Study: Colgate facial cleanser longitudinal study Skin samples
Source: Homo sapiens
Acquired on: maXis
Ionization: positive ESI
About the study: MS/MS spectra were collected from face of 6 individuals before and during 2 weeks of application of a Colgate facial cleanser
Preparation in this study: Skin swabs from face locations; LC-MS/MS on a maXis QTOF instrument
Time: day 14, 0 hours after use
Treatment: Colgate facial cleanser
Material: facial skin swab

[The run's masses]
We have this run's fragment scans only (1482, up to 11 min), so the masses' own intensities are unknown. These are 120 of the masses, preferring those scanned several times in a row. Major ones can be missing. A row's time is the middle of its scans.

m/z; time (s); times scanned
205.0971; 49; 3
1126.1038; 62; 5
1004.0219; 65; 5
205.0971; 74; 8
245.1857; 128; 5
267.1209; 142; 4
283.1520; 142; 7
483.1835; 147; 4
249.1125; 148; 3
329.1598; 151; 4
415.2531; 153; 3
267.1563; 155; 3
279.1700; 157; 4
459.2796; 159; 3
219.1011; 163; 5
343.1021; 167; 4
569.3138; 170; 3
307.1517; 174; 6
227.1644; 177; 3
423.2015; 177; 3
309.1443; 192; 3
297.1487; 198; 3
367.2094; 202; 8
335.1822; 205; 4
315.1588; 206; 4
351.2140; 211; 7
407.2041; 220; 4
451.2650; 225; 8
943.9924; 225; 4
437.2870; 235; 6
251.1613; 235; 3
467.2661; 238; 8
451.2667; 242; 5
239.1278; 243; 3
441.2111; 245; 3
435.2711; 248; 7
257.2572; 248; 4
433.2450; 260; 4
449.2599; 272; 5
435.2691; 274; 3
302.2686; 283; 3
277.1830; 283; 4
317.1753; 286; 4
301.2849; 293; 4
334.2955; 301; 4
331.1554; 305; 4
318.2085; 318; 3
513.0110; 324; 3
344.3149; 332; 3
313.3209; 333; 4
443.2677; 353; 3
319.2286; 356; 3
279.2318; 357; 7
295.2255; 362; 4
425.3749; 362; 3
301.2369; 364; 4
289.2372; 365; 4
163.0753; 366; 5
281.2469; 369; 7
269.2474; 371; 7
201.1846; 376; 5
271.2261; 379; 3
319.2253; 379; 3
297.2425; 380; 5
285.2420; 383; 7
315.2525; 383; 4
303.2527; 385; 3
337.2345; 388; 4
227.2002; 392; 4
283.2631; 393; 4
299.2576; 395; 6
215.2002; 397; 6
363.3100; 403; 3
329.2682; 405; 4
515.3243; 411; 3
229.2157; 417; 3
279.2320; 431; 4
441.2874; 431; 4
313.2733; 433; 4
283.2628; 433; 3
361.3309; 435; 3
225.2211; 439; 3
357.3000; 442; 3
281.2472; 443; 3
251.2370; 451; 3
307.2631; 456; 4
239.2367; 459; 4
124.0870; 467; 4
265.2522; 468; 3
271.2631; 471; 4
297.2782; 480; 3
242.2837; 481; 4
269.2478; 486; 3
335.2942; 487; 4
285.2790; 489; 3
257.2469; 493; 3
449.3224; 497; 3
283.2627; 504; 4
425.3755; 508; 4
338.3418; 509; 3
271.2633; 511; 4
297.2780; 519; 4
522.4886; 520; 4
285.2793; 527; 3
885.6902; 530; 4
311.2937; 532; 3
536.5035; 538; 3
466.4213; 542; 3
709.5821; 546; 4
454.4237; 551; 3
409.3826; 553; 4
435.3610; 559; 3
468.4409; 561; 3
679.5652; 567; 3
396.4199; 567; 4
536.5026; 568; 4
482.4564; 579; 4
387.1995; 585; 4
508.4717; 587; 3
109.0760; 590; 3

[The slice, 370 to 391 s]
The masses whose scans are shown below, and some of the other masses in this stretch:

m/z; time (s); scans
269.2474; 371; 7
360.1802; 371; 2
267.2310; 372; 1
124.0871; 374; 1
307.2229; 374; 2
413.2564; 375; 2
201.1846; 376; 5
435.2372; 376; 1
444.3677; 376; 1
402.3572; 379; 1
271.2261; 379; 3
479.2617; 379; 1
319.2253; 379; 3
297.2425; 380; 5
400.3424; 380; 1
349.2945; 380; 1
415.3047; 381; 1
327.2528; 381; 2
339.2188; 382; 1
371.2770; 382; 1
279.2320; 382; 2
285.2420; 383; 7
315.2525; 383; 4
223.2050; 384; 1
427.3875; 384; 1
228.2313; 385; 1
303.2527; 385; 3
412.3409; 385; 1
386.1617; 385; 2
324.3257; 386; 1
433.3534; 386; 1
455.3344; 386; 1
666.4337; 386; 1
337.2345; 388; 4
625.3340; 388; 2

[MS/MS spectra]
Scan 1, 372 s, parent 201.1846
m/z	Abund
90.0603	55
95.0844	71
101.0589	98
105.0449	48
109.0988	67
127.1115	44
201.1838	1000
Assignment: Ion formula C12H25O2+; adduct and structure open.
Peak assignments:
- 201.1838 C12H25O2+ (precursor)
- 127.1115 C8H15O+ (loss of C4H10O)
- 101.0589 C5H9O2+
- 95.0844 C7H11+
Candidates for C12H24O2 [M+H]+, with the chance of each:
- 14% 1,4-bis(ethoxymethyl)cyclohexane, CCOCC1CCC(COCC)CC1
- 5% 7,7-diethoxy-2-methylhept-2-ene, CCOC(CCCC=C(C)C)OCC
- 81% something else

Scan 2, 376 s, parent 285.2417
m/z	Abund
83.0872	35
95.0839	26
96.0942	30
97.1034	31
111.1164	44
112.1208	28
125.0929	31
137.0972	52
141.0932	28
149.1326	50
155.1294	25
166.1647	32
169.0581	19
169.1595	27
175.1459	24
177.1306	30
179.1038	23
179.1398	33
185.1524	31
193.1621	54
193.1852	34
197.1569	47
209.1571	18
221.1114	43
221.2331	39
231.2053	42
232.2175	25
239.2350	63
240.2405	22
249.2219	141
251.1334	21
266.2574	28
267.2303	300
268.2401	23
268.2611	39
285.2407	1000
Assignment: Ion formula C17H33O3+; adduct and structure open.
Peak assignments:
- 285.2407 C17H33O3+ (precursor)
- 267.2303 C17H31O2+ (loss of H2O)
- 249.2219 C17H29O+ (loss of 2 H2O)
- 239.2350 C16H31O+ (loss of CH2O2)
- 185.1524 C11H21O2+
- 169.1595 C11H21O+
- 149.1326 C11H17+
- 111.1164 C8H15+

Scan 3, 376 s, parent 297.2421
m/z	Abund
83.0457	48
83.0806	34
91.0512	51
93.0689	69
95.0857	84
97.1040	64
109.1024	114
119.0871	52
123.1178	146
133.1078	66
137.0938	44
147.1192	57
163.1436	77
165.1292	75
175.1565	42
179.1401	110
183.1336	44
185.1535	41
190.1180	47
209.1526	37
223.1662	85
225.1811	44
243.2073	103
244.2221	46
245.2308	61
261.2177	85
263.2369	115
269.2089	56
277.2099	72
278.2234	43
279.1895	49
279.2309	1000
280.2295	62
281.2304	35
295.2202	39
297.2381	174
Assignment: Ion formula C18H33O3+; adduct and structure open. Class: Fatty Acyls.
Peak assignments:
- 279.2309 C18H31O2+ (loss of H2O)
- 269.2089 C16H29O3+ (loss of C2H4)
- 185.1535 C11H21O2+
- 123.1178 C9H15+
- 95.0857 C7H11+
- 93.0689 C7H9+

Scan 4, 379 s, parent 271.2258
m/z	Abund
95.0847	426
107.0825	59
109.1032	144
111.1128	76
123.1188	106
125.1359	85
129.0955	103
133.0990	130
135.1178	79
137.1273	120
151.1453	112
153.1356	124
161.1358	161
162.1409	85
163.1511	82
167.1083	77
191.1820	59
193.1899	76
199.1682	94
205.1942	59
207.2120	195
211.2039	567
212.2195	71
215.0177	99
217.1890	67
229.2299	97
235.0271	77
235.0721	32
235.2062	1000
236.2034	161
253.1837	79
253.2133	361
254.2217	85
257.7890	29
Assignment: Likely formula C16H30O3 ([M+H]+, ion C16H31O3+).
Peak assignments:
- 235.2062 C16H27O+ (loss of 2 H2O)
- 211.2039 C14H27O+ (loss of C2H4O2)
- 207.2120 C15H27+ (loss of CH2O2 + H2O)
- 205.1942 C15H25+
- 199.1682 C12H23O2+ (loss of C4H8O)
- 135.1178 C10H15+
- 95.0847 C7H11+

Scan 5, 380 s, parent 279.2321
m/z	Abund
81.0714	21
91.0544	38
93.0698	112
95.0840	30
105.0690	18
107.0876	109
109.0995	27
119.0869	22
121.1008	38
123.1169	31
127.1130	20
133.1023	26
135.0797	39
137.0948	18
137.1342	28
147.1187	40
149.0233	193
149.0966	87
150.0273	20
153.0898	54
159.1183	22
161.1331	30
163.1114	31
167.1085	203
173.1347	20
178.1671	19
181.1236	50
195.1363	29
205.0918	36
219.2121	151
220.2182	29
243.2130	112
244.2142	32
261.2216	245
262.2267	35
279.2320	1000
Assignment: Ion formula C18H31O2+; adduct and structure open. Class: Fatty Acyls.
Peak assignments:
- 279.2320 C18H31O2+ (precursor)
- 261.2216 C18H29O+ (loss of H2O)
- 219.2121 C16H27+ (loss of C2H4O2)
- 195.1363 C12H19O2+ (loss of C6H12)
- 163.1114 C11H15O+
- 161.1331 C12H17+
- 153.0898 C9H13O2+
- 149.0966 C10H13O+
- 137.0948 C9H13O+
- 135.0797 C9H11O+
- 133.1023 C10H13+
- 123.1169 C9H15+
- 121.1008 C9H13+
- 105.0690 C8H9+
- 95.0840 C7H11+
- 93.0698 C7H9+
- 91.0544 C7H7+

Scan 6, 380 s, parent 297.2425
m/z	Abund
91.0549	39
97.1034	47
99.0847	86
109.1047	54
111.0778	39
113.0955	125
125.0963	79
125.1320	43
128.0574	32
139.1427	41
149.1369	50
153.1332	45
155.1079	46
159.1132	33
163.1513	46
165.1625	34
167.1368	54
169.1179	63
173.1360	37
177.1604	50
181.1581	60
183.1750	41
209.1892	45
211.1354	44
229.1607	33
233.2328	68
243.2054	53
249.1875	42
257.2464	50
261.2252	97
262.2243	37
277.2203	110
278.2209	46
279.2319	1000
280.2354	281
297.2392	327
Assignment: Ion formula C18H33O3+; adduct and structure open.
Peak assignments:
- 297.2392 C18H33O3+ (precursor)
- 279.2319 C18H31O2+ (loss of H2O)
- 209.1892 C14H25O+ (loss of C4H8O2)
- 183.1750 C12H23O+
- 181.1581 C12H21O+
- 125.1320 C9H17+
- 125.0963 C8H13O+
- 113.0955 C7H13O+

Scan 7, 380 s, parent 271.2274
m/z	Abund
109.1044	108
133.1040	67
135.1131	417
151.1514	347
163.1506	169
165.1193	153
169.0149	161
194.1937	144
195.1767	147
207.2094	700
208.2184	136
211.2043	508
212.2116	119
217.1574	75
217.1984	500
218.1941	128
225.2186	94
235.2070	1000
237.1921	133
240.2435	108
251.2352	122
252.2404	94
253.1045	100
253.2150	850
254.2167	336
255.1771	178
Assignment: Likely formula C16H30O3 ([M+H]+, ion C16H31O3+).
Peak assignments:
- 253.2150 C16H29O2+ (loss of H2O)
- 235.2070 C16H27O+ (loss of 2 H2O)
- 211.2043 C14H27O+ (loss of C2H4O2)
- 207.2094 C15H27+ (loss of CH2O2 + H2O)

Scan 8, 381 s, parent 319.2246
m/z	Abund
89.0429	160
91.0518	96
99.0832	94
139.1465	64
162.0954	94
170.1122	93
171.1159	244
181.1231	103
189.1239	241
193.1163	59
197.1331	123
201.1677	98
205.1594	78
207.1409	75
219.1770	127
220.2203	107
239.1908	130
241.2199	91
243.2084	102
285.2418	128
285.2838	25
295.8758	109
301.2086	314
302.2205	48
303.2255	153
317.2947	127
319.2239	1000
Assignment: Ion formula probably C18H32NaO3+. This scan alone may not settle the call.

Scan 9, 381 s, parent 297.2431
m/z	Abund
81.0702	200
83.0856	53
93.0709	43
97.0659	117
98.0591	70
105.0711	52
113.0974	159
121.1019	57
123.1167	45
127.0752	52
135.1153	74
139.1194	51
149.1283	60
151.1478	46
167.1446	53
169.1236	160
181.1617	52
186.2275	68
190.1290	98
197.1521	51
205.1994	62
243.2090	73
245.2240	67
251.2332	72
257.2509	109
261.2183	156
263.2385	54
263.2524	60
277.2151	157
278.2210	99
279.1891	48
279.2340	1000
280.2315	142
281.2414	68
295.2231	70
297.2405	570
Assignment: Ion formula probably C18H33O3+. This scan alone may not settle the call.

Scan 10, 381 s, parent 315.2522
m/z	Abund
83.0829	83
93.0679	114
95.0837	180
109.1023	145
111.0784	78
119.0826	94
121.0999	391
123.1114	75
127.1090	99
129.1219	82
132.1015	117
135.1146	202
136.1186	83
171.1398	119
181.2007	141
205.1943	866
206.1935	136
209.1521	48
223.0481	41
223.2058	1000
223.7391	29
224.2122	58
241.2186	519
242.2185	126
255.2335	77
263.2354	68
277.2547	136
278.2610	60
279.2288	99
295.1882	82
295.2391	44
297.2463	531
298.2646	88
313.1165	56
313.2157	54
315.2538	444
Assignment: A weak lead: MG 15:1, C18H34O4, [M+H]+. This scan alone may not settle the call.
Peak assignments:
- 315.2538 C18H35O4+ (precursor)
- 255.2335 C16H31O2+ (loss of C2H4O2)
- 223.2058 C15H27O+ (loss of C3H8O3)
- 205.1943 C15H25+
- 121.0999 C9H13+
- 109.1023 C8H13+

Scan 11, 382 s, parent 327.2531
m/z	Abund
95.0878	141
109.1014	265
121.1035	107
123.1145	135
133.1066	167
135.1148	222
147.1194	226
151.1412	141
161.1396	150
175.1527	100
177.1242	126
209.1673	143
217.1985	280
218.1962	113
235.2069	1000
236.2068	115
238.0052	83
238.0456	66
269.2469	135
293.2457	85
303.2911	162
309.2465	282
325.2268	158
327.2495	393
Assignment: Probably MG 16:2, C19H34O4, as [M+H]+. Much of the strong signal is not assigned to this ion.

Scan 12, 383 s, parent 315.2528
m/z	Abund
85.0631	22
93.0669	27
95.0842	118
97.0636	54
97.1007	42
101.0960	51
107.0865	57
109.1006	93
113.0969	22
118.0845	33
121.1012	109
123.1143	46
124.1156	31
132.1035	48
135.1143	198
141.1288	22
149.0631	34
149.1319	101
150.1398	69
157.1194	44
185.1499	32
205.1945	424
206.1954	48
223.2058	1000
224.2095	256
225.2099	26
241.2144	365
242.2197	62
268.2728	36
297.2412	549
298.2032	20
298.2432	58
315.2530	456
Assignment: Likely formula C18H34O4 ([M+H]+, ion C18H35O4+). Class: Glycerolipids.
Peak assignments:
- 315.2530 C18H35O4+ (precursor)
- 297.2412 C18H33O3+ (loss of H2O)
- 241.2144 C15H29O2+ (loss of C3H6O2)
- 223.2058 C15H27O+ (loss of C3H8O3)
- 205.1945 C15H25+
- 149.1319 C11H17+
- 121.1012 C9H13+
- 109.1006 C8H13+
- 107.0865 C8H11+
- 101.0960 C6H13O+
- 97.1007 C7H13+
- 97.0636 C6H9O+
- 95.0842 C7H11+

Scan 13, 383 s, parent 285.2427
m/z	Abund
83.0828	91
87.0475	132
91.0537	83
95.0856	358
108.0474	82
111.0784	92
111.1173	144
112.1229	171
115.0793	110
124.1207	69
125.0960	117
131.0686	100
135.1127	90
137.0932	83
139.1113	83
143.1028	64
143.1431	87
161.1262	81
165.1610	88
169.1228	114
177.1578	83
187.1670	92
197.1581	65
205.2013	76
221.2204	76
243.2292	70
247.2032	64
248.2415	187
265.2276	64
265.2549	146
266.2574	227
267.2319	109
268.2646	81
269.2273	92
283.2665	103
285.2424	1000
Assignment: Ion formula probably C17H33O3+.

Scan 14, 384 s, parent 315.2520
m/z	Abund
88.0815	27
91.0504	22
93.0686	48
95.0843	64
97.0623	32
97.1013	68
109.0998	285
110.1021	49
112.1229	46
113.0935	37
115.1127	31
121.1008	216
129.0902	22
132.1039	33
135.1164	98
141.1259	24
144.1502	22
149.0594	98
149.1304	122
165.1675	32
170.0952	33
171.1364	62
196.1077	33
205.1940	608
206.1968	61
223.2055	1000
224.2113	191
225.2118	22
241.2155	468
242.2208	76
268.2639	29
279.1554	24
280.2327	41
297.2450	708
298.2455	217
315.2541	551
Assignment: Likely formula C18H34O4 ([M+H]+, ion C18H35O4+). Class: Glycerolipids.
Peak assignments:
- 315.2541 C18H35O4+ (precursor)
- 241.2155 C15H29O2+ (loss of C3H6O2)
- 223.2055 C15H27O+ (loss of C3H8O3)
- 205.1940 C15H25+
- 171.1364 C10H19O2+
- 135.1164 C10H15+
- 121.1008 C9H13+
- 109.0998 C8H13+
- 97.1013 C7H13+
- 95.0843 C7H11+
- 93.0686 C7H9+

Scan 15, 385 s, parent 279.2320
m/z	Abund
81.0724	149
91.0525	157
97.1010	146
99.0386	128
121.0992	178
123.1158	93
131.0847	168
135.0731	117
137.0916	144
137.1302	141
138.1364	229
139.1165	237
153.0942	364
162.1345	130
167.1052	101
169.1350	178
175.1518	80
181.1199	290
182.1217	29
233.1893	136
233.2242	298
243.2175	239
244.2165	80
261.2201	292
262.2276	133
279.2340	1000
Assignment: Mass differences fit H2O to 261.2201, C2H6O to 233.1893. Fragments with one fitting formula: 97.1010 C7H13+.

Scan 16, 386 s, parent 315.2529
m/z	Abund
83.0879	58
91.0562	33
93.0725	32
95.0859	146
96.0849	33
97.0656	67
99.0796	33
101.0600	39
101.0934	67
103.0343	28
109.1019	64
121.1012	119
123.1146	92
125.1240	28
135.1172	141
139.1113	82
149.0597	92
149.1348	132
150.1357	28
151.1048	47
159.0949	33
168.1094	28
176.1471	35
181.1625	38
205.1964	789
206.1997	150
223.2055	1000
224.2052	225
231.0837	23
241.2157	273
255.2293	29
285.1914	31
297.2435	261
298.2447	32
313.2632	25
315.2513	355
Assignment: Likely formula C18H34O4 ([M+H]+, ion C18H35O4+). Class: Glycerolipids.
Peak assignments:
- 315.2513 C18H35O4+ (precursor)
- 297.2435 C18H33O3+ (loss of H2O)
- 241.2157 C15H29O2+ (loss of C3H6O2)
- 223.2055 C15H27O+ (loss of C3H8O3)
- 205.1964 C15H25+
- 139.1113 C9H15O+
- 135.1172 C10H15+
- 121.1012 C9H13+
- 109.1019 C8H13+
- 97.0656 C6H9O+
- 95.0859 C7H11+

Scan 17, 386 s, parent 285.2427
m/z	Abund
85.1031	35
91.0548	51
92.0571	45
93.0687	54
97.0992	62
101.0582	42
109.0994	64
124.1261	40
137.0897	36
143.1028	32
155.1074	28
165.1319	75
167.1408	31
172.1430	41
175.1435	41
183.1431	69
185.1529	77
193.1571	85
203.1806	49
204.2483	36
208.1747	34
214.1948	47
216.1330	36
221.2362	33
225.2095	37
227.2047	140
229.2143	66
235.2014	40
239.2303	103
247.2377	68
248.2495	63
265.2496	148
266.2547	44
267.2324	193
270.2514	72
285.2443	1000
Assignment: Ion formula probably C17H33O3+.

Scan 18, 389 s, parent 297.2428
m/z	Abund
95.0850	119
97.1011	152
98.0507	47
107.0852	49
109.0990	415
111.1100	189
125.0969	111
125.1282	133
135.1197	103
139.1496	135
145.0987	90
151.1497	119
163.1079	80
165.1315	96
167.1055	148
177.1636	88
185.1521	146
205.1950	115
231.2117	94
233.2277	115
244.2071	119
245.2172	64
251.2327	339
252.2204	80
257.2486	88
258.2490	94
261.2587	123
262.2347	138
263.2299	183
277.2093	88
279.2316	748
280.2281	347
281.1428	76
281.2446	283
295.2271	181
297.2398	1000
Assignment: Ion formula C18H33O3+; adduct and structure open.

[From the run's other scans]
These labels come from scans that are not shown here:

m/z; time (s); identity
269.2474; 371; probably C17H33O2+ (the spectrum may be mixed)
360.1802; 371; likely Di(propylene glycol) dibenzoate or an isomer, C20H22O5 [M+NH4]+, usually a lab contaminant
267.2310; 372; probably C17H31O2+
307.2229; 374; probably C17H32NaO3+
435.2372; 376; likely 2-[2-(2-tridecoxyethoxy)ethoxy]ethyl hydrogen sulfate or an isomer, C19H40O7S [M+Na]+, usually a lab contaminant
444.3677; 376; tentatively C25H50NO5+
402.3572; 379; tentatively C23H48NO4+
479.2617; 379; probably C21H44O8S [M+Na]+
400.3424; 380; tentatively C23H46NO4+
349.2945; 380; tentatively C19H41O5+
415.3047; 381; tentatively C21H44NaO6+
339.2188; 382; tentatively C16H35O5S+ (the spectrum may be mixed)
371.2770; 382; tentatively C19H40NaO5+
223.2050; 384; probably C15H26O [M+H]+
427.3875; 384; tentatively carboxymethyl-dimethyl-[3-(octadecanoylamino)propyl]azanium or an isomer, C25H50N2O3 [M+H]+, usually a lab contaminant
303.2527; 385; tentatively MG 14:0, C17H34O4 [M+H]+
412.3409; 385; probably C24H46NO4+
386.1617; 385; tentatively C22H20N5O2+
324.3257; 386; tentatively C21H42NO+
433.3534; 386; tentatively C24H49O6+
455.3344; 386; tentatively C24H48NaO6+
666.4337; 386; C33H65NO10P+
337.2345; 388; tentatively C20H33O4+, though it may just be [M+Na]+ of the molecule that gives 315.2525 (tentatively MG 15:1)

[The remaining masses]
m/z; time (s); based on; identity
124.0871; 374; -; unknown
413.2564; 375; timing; probably [M+H]+ of the molecule that gives 435.2372 (C19H40O7S), usually a lab contaminant
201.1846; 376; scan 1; C12H25O2+
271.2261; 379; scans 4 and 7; probably C16H30O3 [M+H]+
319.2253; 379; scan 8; tentatively C18H32NaO3+
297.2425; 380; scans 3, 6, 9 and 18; C18H33O3+
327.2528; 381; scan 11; likely MG 16:2, C19H34O4 [M+H]+ (the spectrum may be mixed)
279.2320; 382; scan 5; C18H31O2+
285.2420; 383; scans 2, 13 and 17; C17H33O3+
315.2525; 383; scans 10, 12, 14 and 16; tentatively MG 15:1, C18H34O4 [M+H]+
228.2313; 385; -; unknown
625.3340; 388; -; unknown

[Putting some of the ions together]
- At 376 s, 2 masses probably come from one molecule, likely 2-[2-(2-tridecoxyethoxy)ethoxy]ethyl hydrogen sulfate or an isomer (C19H40O7S), usually a lab contaminant: 435.2372 [M+Na]+ and 413.2564 [M+H]+.